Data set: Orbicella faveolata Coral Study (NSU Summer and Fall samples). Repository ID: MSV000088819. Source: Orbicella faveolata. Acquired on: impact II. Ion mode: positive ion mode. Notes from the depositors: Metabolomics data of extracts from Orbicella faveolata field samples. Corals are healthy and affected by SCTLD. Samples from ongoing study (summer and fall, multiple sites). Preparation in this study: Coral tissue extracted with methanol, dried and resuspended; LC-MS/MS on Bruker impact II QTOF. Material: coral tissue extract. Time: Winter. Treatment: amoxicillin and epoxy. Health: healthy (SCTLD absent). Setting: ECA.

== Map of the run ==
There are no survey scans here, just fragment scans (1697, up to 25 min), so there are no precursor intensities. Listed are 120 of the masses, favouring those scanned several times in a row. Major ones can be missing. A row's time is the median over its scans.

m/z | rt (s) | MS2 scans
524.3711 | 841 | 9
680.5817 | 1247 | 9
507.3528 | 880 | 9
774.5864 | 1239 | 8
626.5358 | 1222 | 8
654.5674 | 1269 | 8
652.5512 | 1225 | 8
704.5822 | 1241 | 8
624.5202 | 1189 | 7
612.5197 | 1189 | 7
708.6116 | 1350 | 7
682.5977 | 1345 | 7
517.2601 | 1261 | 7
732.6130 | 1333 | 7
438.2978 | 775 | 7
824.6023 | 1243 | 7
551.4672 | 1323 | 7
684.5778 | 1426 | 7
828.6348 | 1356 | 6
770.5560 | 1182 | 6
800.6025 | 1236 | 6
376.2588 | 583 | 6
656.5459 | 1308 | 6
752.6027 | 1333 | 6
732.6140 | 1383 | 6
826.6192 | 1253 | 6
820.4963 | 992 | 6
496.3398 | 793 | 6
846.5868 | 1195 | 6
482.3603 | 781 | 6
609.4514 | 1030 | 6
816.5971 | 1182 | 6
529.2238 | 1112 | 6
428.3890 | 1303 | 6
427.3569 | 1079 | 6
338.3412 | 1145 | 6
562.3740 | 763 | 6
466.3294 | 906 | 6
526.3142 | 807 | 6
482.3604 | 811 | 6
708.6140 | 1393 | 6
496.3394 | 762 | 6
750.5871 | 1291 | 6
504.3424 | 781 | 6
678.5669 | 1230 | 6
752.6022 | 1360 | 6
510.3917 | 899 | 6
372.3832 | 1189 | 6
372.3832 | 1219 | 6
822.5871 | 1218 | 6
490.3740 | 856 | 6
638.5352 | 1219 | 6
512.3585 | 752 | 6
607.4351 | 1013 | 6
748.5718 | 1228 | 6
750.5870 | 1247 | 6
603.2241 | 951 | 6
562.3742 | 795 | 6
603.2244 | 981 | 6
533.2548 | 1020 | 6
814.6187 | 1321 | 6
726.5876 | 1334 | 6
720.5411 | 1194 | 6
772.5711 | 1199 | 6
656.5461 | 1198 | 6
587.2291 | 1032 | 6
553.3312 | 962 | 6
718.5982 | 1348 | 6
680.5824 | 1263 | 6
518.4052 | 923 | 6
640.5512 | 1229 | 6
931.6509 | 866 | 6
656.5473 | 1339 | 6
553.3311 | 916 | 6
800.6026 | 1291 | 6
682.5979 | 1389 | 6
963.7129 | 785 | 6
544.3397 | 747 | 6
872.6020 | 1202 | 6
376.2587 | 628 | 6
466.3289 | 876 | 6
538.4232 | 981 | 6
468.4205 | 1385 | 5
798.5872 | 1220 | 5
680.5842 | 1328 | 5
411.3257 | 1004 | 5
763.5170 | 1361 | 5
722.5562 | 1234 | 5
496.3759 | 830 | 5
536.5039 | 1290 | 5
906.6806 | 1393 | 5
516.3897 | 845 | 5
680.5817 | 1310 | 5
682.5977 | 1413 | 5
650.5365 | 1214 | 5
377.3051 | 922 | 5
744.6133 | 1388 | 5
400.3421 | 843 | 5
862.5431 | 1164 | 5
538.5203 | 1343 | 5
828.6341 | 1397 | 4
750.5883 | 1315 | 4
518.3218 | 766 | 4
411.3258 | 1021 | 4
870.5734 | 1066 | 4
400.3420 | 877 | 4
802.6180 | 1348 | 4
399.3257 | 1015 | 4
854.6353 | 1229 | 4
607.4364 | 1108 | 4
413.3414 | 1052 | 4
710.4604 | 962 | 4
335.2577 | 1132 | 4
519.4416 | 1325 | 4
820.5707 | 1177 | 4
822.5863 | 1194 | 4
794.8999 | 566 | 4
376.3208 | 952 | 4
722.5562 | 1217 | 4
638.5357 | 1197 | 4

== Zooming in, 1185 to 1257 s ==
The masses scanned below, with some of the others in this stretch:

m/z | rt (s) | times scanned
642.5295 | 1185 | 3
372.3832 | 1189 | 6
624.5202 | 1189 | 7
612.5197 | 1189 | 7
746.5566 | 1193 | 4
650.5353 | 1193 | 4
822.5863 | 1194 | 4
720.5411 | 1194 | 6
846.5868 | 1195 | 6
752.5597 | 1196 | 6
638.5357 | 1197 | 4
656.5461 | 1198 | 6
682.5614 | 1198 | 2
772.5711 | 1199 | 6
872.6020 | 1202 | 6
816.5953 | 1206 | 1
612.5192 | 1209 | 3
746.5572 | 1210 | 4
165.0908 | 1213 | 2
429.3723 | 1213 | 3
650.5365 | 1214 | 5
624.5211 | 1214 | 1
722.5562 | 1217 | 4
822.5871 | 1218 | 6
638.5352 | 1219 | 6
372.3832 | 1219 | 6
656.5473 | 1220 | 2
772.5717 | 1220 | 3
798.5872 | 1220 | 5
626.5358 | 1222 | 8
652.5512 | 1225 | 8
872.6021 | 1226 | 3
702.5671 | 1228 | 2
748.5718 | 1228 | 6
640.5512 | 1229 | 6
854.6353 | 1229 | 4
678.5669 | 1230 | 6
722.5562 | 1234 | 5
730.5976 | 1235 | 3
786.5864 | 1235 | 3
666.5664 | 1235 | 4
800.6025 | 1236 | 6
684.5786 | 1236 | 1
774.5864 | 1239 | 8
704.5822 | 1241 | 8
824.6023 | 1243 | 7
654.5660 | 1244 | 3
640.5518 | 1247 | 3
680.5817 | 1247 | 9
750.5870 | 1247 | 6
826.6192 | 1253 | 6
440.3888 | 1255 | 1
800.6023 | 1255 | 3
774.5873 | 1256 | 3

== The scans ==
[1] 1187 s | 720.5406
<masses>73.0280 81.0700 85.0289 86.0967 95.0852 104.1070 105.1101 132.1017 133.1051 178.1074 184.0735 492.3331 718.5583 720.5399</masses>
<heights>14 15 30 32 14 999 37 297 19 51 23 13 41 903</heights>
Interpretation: C42H74NO8+; most likely C42H73NO8 as [M+H]+. No structure assigned. Likely class: Glycerolipids.
Peak assignments:
  104.1070 = C5H14NO+
  132.1017 = C6H14NO2+
  178.1074 = C7H16NO4+
  720.5399 = C42H74NO8+ (precursor)

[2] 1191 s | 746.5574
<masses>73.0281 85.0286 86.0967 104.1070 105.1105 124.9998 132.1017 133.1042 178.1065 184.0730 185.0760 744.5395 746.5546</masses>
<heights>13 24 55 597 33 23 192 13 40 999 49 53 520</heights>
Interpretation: Fragments with one fitting formula: 132.1017 C6H14NO2+, 104.1070 C5H14NO+, 86.0967 C5H12N+. Possible markers: 104.1070 (choline). Formula: undetermined. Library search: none.

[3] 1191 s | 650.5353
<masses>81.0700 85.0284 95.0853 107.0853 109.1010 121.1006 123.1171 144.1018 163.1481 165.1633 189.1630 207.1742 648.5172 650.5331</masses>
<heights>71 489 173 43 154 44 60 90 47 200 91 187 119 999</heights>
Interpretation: Formula candidates: C39H72NO6+, score 0.90. Under C39H72NO6+: fragment formulas: 207.1742 C14H23O+, 189.1630 C14H21+, 165.1633 C12H21+, 163.1481 C12H19+, 123.1171 C9H15+, 121.1006 C9H13+, 109.1010 C8H13+, 107.0853 C8H11+, 95.0853 C7H11+, 85.0284 C4H5O2+, 81.0700 C6H9+. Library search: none.

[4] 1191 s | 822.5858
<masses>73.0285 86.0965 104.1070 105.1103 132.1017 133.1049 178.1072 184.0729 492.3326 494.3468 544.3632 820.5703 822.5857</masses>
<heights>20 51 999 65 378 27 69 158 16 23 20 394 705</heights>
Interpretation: Tentative composition C50H80NO8+.
Peak assignments:
  86.0965 = C5H12N+
  104.1070 = C5H14NO+
  132.1017 = C6H14NO2+
  178.1072 = C7H16NO4+
  822.5857 = C50H80NO8+ (precursor)

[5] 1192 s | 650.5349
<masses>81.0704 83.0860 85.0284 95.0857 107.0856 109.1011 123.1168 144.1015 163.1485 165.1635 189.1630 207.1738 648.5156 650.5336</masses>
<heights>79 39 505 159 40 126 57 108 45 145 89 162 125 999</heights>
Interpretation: Formula candidates: C39H72NO6+, score 0.89. Under C39H72NO6+: fragments: 207.1738 C14H23O+, 189.1630 C14H21+, 165.1635 C12H21+, 163.1485 C12H19+, 123.1168 C9H15+, 109.1011 C8H13+, 107.0856 C8H11+, 95.0857 C7H11+, 85.0284 C4H5O2+, 83.0860 C6H11+, 81.0704 C6H9+. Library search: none.

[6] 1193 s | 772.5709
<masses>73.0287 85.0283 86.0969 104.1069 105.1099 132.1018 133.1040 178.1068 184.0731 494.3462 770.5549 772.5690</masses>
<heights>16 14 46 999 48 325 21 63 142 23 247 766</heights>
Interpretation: Tentative composition C46H78NO8+.
Peak assignments:
  86.0969 = C5H12N+
  104.1069 = C5H14NO+
  132.1018 = C6H14NO2+
  178.1068 = C7H16NO4+
  772.5690 = C46H78NO8+ (precursor)

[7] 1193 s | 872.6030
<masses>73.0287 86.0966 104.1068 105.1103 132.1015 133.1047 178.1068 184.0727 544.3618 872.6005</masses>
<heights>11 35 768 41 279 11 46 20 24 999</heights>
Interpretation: Tentative composition C54H82NO8+.
Peak assignments:
  86.0966 = C5H12N+
  104.1068 = C5H14NO+
  132.1015 = C6H14NO2+
  178.1068 = C7H16NO4+
  872.6005 = C54H82NO8+ (precursor)

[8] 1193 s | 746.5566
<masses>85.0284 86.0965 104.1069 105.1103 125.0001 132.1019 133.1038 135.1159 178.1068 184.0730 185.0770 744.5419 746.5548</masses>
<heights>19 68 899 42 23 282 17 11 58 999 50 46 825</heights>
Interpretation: Fragments with one fitting formula: 132.1019 C6H14NO2+, 104.1069 C5H14NO+, 86.0965 C5H12N+. Possible markers: 104.1069 (choline). Formula: undetermined. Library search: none.

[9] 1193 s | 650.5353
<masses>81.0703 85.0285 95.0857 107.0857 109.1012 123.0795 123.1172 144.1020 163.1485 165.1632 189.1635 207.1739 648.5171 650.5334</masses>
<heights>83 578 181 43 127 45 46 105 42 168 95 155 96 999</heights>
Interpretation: Formula candidates: C39H72NO6+, score 0.89. Under C39H72NO6+: peaks explained: 207.1739 C14H23O+, 189.1635 C14H21+, 165.1632 C12H21+, 163.1485 C12H19+, 123.1172 C9H15+, 123.0795 C8H11O+, 109.1012 C8H13+, 107.0857 C8H11+, 95.0857 C7H11+, 85.0285 C4H5O2+, 81.0703 C6H9+. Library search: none.

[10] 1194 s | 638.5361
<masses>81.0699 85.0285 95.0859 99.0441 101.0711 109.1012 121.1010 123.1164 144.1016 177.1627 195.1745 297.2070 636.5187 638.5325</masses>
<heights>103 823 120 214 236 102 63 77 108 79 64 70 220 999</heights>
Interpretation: Tentative composition C38H72NO6+.
Peak assignments:
  81.0699 = C6H9+
  85.0285 = C4H5O2+
  95.0859 = C7H11+
  99.0441 = C5H7O2+
  109.1012 = C8H13+
  121.1010 = C9H13+
  123.1164 = C9H15+
  144.1016 = C7H14NO2+
  195.1745 = C13H23O+
  297.2070 = C17H29O4+
  638.5325 = C38H72NO6+ (precursor)
Structure candidates for C38H72NO6 [M]+, most likely first:
  CCCCCCCCC=CCCCCCCCC(=O)OCCCCCCCCCCCCC(=O)OC(CC(=O)O)C[N+](C)(C)C (in silico), p=0.10
  other, p=0.90

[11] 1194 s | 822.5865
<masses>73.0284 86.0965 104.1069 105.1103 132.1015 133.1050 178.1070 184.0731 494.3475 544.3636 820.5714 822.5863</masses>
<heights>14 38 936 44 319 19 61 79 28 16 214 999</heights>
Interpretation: Tentative composition C50H80NO8+.
Peak assignments:
  86.0965 = C5H12N+
  104.1069 = C5H14NO+
  132.1015 = C6H14NO2+
  178.1070 = C7H16NO4+
  822.5863 = C50H80NO8+ (precursor)

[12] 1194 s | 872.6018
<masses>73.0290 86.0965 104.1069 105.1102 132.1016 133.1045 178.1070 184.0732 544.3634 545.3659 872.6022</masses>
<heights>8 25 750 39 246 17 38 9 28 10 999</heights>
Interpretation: Tentative composition C54H82NO8+.
Peak assignments:
  104.1069 = C5H14NO+
  132.1016 = C6H14NO2+
  178.1070 = C7H16NO4+
  872.6022 = C54H82NO8+ (precursor)

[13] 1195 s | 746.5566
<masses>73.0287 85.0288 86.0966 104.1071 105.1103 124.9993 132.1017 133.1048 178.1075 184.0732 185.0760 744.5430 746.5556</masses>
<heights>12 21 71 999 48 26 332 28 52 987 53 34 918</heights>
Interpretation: Fragments with one fitting formula: 132.1017 C6H14NO2+, 104.1071 C5H14NO+, 86.0966 C5H12N+. Possible markers: 104.1071 (choline). Formula: undetermined. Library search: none.

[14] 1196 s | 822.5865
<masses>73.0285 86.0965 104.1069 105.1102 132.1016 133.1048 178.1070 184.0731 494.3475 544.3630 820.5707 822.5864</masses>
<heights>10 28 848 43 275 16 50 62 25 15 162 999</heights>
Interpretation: Tentative composition C50H80NO8+.
Peak assignments:
  104.1069 = C5H14NO+
  132.1016 = C6H14NO2+
  178.1070 = C7H16NO4+
  822.5864 = C50H80NO8+ (precursor)

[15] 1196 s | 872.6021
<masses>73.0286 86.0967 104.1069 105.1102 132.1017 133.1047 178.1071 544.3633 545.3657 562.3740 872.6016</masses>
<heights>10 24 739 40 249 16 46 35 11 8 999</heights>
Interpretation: Tentative composition C54H82NO8+.
Peak assignments:
  104.1069 = C5H14NO+
  132.1017 = C6H14NO2+
  178.1071 = C7H16NO4+
  544.3633 = C32H50NO6+
  872.6016 = C54H82NO8+ (precursor)

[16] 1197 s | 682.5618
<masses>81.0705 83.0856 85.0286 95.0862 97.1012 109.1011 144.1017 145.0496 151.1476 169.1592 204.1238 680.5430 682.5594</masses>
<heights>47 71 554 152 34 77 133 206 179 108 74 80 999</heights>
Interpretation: Fragments with one fitting formula: 169.1592 C11H21O+, 151.1476 C11H19+, 145.0496 C6H9O4+, 144.1017 C7H14NO2+, 109.1011 C8H13+, 97.1012 C7H13+, 95.0862 C7H11+, 85.0286 C4H5O2+, 83.0856 C6H11+, 81.0705 C6H9+. Formula: undetermined. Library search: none.

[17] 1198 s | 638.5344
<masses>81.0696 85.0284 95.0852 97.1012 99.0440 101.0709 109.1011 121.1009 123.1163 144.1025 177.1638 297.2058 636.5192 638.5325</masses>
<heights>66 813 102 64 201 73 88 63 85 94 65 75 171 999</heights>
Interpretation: Tentative composition C38H72NO6+.
Peak assignments:
  81.0696 = C6H9+
  85.0284 = C4H5O2+
  95.0852 = C7H11+
  97.1012 = C7H13+
  99.0440 = C5H7O2+
  109.1011 = C8H13+
  121.1009 = C9H13+
  123.1163 = C9H15+
  144.1025 = C7H14NO2+
  177.1638 = C13H21+
  297.2058 = C17H29O4+
  638.5325 = C38H72NO6+ (precursor)
Structure candidates for C38H72NO6 [M]+, most likely first:
  CCCCCCCCC=CCCCCCCCC(=O)OCCCCCCCCCCCCC(=O)OC(CC(=O)O)C[N+](C)(C)C (in silico), p=0.10
  other, p=0.90

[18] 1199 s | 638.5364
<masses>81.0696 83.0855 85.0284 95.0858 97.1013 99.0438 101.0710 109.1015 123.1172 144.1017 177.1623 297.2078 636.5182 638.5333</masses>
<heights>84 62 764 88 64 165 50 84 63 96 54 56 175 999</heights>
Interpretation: Tentative composition C38H72NO6+.
Peak assignments:
  81.0696 = C6H9+
  83.0855 = C6H11+
  85.0284 = C4H5O2+
  95.0858 = C7H11+
  97.1013 = C7H13+
  99.0438 = C5H7O2+
  109.1015 = C8H13+
  123.1172 = C9H15+
  144.1017 = C7H14NO2+
  638.5333 = C38H72NO6+ (precursor)
Structure candidates for C38H72NO6 [M]+, most likely first:
  CCCCCCCCC=CCCCCCCCC(=O)OCCCCCCCCCCCCC(=O)OC(CC(=O)O)C[N+](C)(C)C (in silico), p=0.10
  other, p=0.90

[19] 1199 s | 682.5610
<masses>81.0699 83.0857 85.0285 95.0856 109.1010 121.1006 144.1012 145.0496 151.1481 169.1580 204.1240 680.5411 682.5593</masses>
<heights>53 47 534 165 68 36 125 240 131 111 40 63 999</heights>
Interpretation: Fragments with one fitting formula: 151.1481 C11H19+, 145.0496 C6H9O4+, 121.1006 C9H13+, 109.1010 C8H13+, 95.0856 C7H11+, 85.0285 C4H5O2+, 83.0857 C6H11+, 81.0699 C6H9+. Formula: undetermined. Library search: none.

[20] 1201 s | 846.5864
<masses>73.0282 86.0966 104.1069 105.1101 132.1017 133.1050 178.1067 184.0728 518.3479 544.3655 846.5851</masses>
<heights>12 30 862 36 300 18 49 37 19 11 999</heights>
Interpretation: Tentative composition C52H80NO8+.
Peak assignments:
  104.1069 = C5H14NO+
  132.1017 = C6H14NO2+
  178.1067 = C7H16NO4+
  846.5851 = C52H80NO8+ (precursor)

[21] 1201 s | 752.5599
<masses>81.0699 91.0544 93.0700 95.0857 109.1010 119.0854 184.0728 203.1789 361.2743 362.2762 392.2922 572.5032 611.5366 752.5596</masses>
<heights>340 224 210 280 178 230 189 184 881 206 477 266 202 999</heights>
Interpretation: Tentative composition C43H79NO7P+.
Peak assignments:
  81.0699 = C6H9+
  91.0544 = C7H7+
  93.0700 = C7H9+
  95.0857 = C7H11+
  109.1010 = C8H13+
  119.0854 = C9H11+
  203.1789 = C15H23+
  361.2743 = C23H37O3+
  392.2922 = C20H43NO4P+
  572.5032 = C37H66NO3+
  752.5596 = C43H79NO7P+ (precursor)

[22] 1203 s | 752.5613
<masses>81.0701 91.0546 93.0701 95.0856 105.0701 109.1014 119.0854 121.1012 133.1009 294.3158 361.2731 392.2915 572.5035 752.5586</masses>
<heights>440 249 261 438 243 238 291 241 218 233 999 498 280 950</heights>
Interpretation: Tentative composition C43H79NO7P+. Likely class: Glycerophospholipids.
Peak assignments:
  81.0701 = C6H9+
  91.0546 = C7H7+
  93.0701 = C7H9+
  95.0856 = C7H11+
  105.0701 = C8H9+
  109.1014 = C8H13+
  119.0854 = C9H11+
  121.1012 = C9H13+
  133.1009 = C10H13+
  294.3158 = C20H40N+
  361.2731 = C23H37O3+
  392.2915 = C20H43NO4P+
  572.5035 = C37H66NO3+
  752.5586 = C43H79NO7P+ (precursor)

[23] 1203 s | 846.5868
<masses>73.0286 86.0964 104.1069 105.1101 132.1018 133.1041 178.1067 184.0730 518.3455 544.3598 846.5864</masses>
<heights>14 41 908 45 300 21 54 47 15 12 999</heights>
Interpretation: Tentative composition C52H80NO8+.
Peak assignments:
  86.0964 = C5H12N+
  104.1069 = C5H14NO+
  132.1018 = C6H14NO2+
  178.1067 = C7H16NO4+
  846.5864 = C52H80NO8+ (precursor)

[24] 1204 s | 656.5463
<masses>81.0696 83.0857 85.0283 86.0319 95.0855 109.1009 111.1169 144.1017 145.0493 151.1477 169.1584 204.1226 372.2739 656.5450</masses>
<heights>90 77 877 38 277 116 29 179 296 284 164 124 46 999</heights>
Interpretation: Fragments with one fitting formula: 151.1477 C11H19+, 144.1017 C7H14NO2+, 109.1009 C8H13+, 95.0855 C7H11+, 85.0283 C4H5O2+, 83.0857 C6H11+, 81.0696 C6H9+. Formula: undetermined. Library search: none.

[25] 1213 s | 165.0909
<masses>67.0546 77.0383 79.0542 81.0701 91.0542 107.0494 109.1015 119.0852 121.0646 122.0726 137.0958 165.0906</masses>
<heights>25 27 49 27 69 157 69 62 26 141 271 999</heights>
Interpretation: Ion formula C10H13O2+; adduct and structure open. Possibly formed in the source.
Peak assignments:
  67.0546 = C5H7+ (loss of C5H6O2)
  77.0383 = C6H5+ (loss of C4H8O2)
  79.0542 = C6H7+ (loss of C4H6O2)
  81.0701 = C6H9+ (loss of C4H4O2)
  91.0542 = C7H7+ (loss of C3H6O2)
  107.0494 = C7H7O+ (loss of C3H6O)
  109.1015 = C8H13+ (loss of C2O2)
  119.0852 = C9H11+ (loss of CH2O2)
  121.0646 = C8H9O+ (loss of C2H4O)
  122.0726 = C8H10O+•
  137.0958 = C9H13O+ (loss of CO)
  165.0906 = C10H13O2+ (precursor)

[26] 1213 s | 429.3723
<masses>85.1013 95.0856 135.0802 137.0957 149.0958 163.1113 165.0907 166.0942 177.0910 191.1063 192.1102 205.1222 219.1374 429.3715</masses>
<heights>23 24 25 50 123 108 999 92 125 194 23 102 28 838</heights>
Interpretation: Ion formula C29H49O2+; adduct and structure open.
Peak assignments:
  137.0957 = C9H13O+
  149.0958 = C10H13O+
  163.1113 = C11H15O+
  165.0907 = C10H13O2+
  177.0910 = C11H13O2+
  191.1063 = C12H15O2+
  205.1222 = C13H17O2+
  429.3715 = C29H49O2+ (precursor)
Structure candidates for C29H48O2 [M+H]+, most likely first:
  Cc1c(C)c2c(c(C)c1O)CCC(C)(C=CCC(C)CCCC(C)CCCC(C)C)O2, p=0.26
  other, p=0.74

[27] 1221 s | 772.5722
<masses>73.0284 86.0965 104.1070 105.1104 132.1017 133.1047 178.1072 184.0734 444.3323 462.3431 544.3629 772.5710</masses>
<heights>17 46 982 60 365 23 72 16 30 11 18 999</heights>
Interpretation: Tentative composition C46H78NO8+.
Peak assignments:
  86.0965 = C5H12N+
  104.1070 = C5H14NO+
  132.1017 = C6H14NO2+
  178.1072 = C7H16NO4+
  772.5710 = C46H78NO8+ (precursor)

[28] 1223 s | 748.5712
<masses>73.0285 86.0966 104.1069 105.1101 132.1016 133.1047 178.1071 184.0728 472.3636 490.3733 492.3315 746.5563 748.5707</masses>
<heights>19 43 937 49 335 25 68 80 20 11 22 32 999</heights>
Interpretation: Tentative composition C44H78NO8+.
Peak assignments:
  86.0966 = C5H12N+
  104.1069 = C5H14NO+
  132.1016 = C6H14NO2+
  178.1071 = C7H16NO4+
  748.5707 = C44H78NO8+ (precursor)

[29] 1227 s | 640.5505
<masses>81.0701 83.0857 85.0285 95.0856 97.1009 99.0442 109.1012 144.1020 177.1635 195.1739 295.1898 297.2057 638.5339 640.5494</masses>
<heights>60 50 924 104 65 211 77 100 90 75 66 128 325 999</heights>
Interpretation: Formula only (level 4): ion C38H74NO6+; adduct uncertain.
Peak assignments:
  81.0701 = C6H9+
  83.0857 = C6H11+
  85.0285 = C4H5O2+
  95.0856 = C7H11+
  97.1009 = C7H13+
  99.0442 = C5H7O2+
  109.1012 = C8H13+
  177.1635 = C13H21+
  195.1739 = C13H23O+
  295.1898 = C17H27O4+
  297.2057 = C17H29O4+
  640.5494 = C38H74NO6+ (precursor)

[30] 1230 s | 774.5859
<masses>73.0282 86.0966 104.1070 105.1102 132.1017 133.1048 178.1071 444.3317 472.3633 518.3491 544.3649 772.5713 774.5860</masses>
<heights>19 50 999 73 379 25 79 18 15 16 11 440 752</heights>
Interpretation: Tentative composition C46H80NO8+.
Peak assignments:
  86.0966 = C5H12N+
  104.1070 = C5H14NO+
  132.1017 = C6H14NO2+
  178.1071 = C7H16NO4+
  774.5860 = C46H80NO8+ (precursor)

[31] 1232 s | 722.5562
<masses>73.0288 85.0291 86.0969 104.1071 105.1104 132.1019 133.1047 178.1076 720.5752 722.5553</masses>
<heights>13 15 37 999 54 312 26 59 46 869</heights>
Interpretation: C42H76NO8+; most likely C42H75NO8 as [M+H]+. No structure assigned. Likely class: Glycerolipids.
Peak assignments:
  104.1071 = C5H14NO+
  132.1019 = C6H14NO2+
  178.1076 = C7H16NO4+
  722.5553 = C42H76NO8+ (precursor)

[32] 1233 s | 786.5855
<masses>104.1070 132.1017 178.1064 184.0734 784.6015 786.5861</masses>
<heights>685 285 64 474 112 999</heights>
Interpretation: Fragments with one fitting formula: 132.1017 C6H14NO2+, 104.1070 C5H14NO+. Possible markers: 104.1070 (choline). Formula: undetermined. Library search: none.

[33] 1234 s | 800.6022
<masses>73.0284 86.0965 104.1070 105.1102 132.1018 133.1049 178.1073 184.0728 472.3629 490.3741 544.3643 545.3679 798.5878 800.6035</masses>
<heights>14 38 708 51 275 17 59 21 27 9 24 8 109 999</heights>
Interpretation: Tentative composition C48H82NO8+.
Peak assignments:
  86.0965 = C5H12N+
  104.1070 = C5H14NO+
  132.1018 = C6H14NO2+
  178.1073 = C7H16NO4+
  800.6035 = C48H82NO8+ (precursor)

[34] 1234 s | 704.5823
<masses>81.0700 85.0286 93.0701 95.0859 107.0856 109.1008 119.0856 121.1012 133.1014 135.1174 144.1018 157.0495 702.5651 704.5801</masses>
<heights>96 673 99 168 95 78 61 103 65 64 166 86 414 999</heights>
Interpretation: Level 4: C43H78NO6+.
Peak assignments:
  81.0700 = C6H9+
  85.0286 = C4H5O2+
  93.0701 = C7H9+
  95.0859 = C7H11+
  107.0856 = C8H11+
  109.1008 = C8H13+
  119.0856 = C9H11+
  121.1012 = C9H13+
  133.1014 = C10H13+
  135.1174 = C10H15+
  157.0495 = C7H9O4+
  704.5801 = C43H78NO6+ (precursor)

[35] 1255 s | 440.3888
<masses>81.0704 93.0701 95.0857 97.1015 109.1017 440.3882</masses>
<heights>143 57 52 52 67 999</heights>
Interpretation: Tentative composition C30H50NO+.
Peak assignments:
  81.0704 = C6H9+
  93.0701 = C7H9+
  95.0857 = C7H11+
  97.1015 = C7H13+
  109.1017 = C8H13+
  440.3882 = C30H50NO+ (precursor)

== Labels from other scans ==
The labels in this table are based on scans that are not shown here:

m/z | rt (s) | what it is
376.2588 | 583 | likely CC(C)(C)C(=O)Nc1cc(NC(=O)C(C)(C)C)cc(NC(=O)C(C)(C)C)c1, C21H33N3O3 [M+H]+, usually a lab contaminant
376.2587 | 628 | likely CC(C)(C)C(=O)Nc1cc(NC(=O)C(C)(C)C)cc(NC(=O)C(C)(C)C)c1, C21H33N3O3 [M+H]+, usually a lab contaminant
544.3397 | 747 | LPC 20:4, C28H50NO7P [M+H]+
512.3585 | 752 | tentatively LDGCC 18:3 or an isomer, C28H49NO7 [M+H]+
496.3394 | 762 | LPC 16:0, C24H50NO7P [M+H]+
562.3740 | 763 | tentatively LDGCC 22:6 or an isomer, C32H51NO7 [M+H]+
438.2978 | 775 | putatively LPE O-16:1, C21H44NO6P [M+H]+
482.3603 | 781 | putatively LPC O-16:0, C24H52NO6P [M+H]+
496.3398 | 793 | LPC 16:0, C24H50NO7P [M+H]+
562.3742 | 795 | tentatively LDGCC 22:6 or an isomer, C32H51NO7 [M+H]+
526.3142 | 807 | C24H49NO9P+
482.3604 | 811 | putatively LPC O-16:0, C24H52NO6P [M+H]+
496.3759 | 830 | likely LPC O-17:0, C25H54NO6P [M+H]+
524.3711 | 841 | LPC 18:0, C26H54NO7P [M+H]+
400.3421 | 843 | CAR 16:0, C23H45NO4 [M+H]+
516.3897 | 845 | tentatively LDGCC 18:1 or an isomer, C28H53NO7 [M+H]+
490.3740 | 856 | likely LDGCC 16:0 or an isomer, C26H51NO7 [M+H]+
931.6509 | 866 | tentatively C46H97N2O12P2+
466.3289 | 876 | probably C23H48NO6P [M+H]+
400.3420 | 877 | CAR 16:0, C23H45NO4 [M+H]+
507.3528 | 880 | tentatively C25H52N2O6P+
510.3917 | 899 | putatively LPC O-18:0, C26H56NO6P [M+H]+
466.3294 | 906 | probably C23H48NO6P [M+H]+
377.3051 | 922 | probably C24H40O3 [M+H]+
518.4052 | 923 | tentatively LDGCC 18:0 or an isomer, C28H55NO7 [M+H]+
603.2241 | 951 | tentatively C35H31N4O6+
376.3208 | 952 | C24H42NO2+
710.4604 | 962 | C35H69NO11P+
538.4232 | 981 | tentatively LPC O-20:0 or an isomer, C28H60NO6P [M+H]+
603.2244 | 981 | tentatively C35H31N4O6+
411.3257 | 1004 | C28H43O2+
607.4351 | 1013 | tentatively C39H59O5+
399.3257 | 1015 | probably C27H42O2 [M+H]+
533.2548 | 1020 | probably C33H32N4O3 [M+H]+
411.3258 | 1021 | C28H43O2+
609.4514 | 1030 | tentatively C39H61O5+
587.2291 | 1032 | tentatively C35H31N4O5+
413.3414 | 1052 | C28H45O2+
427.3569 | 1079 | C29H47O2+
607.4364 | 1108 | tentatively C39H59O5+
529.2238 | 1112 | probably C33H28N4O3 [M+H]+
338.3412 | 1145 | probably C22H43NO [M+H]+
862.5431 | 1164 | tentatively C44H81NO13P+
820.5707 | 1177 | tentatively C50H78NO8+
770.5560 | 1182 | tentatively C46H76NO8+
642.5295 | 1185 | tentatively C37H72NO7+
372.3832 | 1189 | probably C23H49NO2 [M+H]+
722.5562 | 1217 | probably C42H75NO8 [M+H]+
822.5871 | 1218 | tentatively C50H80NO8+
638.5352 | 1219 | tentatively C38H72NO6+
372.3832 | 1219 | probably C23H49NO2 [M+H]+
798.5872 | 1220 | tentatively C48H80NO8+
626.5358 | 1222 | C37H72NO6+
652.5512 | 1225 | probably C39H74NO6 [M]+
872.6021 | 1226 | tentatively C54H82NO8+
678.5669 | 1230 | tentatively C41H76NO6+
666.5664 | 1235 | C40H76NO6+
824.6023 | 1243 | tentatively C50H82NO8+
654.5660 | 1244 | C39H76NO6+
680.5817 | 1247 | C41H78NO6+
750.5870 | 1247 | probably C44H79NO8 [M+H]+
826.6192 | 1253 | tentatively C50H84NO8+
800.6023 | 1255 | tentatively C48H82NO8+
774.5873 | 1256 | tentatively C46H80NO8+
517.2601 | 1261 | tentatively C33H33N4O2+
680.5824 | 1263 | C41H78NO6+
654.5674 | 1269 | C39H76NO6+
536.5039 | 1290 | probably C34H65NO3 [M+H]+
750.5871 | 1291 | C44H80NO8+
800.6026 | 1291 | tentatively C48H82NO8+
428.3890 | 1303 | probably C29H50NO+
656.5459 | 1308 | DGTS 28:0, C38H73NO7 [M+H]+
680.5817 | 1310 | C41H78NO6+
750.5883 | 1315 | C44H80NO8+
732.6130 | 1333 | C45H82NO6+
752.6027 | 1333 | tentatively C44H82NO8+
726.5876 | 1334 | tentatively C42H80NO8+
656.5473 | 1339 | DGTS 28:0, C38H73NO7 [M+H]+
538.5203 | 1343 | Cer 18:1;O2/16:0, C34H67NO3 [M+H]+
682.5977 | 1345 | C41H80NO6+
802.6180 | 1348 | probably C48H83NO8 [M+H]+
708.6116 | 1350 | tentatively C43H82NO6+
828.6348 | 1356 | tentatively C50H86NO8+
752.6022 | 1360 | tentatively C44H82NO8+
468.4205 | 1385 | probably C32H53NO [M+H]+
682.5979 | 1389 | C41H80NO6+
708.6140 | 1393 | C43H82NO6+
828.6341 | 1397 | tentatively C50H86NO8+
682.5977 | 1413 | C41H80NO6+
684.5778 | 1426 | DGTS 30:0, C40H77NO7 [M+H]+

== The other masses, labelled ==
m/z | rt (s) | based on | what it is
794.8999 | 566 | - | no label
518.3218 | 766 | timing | probably [M+Na]+ of the molecule that gives 496.3394 (LPC 16:0)
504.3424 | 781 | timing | probably [M+Na]+ of the molecule that gives 482.3603 (putatively LPC O-16:0)
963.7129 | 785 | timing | probably [2M+H]+ of the molecule that gives 482.3603 (putatively LPC O-16:0)
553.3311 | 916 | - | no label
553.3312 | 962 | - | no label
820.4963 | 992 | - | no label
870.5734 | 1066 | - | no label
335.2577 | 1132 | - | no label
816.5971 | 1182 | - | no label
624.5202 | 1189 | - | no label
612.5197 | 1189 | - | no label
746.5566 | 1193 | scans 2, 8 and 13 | no label
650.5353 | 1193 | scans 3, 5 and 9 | no label
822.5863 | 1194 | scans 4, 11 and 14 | tentatively C50H80NO8+
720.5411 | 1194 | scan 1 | probably C42H73NO8 [M+H]+
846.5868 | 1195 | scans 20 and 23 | tentatively C52H80NO8+
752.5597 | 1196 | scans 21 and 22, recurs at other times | tentatively C43H79NO7P+ (perhaps background, or a peak's tail)
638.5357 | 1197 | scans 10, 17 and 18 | tentatively C38H72NO6+
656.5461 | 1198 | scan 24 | no label
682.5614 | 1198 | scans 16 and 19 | no label
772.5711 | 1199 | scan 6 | tentatively C46H78NO8+
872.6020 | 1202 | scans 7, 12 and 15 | tentatively C54H82NO8+
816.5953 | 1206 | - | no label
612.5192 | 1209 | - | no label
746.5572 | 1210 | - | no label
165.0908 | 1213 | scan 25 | C10H13O2+
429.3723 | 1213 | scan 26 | C29H49O2+
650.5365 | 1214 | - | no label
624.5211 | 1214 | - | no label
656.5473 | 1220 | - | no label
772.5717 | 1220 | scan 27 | tentatively C46H78NO8+
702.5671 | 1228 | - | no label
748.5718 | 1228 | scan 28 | tentatively C44H78NO8+
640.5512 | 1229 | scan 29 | C38H74NO6+
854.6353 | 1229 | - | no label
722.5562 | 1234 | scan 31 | probably C42H75NO8 [M+H]+
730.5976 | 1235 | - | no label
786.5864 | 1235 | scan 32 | no label
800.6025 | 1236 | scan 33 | tentatively C48H82NO8+
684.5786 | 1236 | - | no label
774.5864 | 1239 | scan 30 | tentatively C46H80NO8+
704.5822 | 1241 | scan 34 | C43H78NO6+
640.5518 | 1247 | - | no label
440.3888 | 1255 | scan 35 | tentatively C30H50NO+
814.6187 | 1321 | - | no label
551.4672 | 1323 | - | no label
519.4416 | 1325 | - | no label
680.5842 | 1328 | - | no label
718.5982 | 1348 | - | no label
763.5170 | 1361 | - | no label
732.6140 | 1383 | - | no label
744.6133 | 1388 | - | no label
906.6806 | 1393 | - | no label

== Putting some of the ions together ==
- At 762 s, 2 masses probably come from one molecule, LPC 16:0 (C24H50NO7P): 496.3394 [M+H]+ and 518.3218 [M+Na]+.
- At 781 s, 3 masses probably come from one molecule, putatively LPC O-16:0 (C24H52NO6P): 482.3603 [M+H]+, 504.3424 [M+Na]+ and 963.7129 [2M+H]+.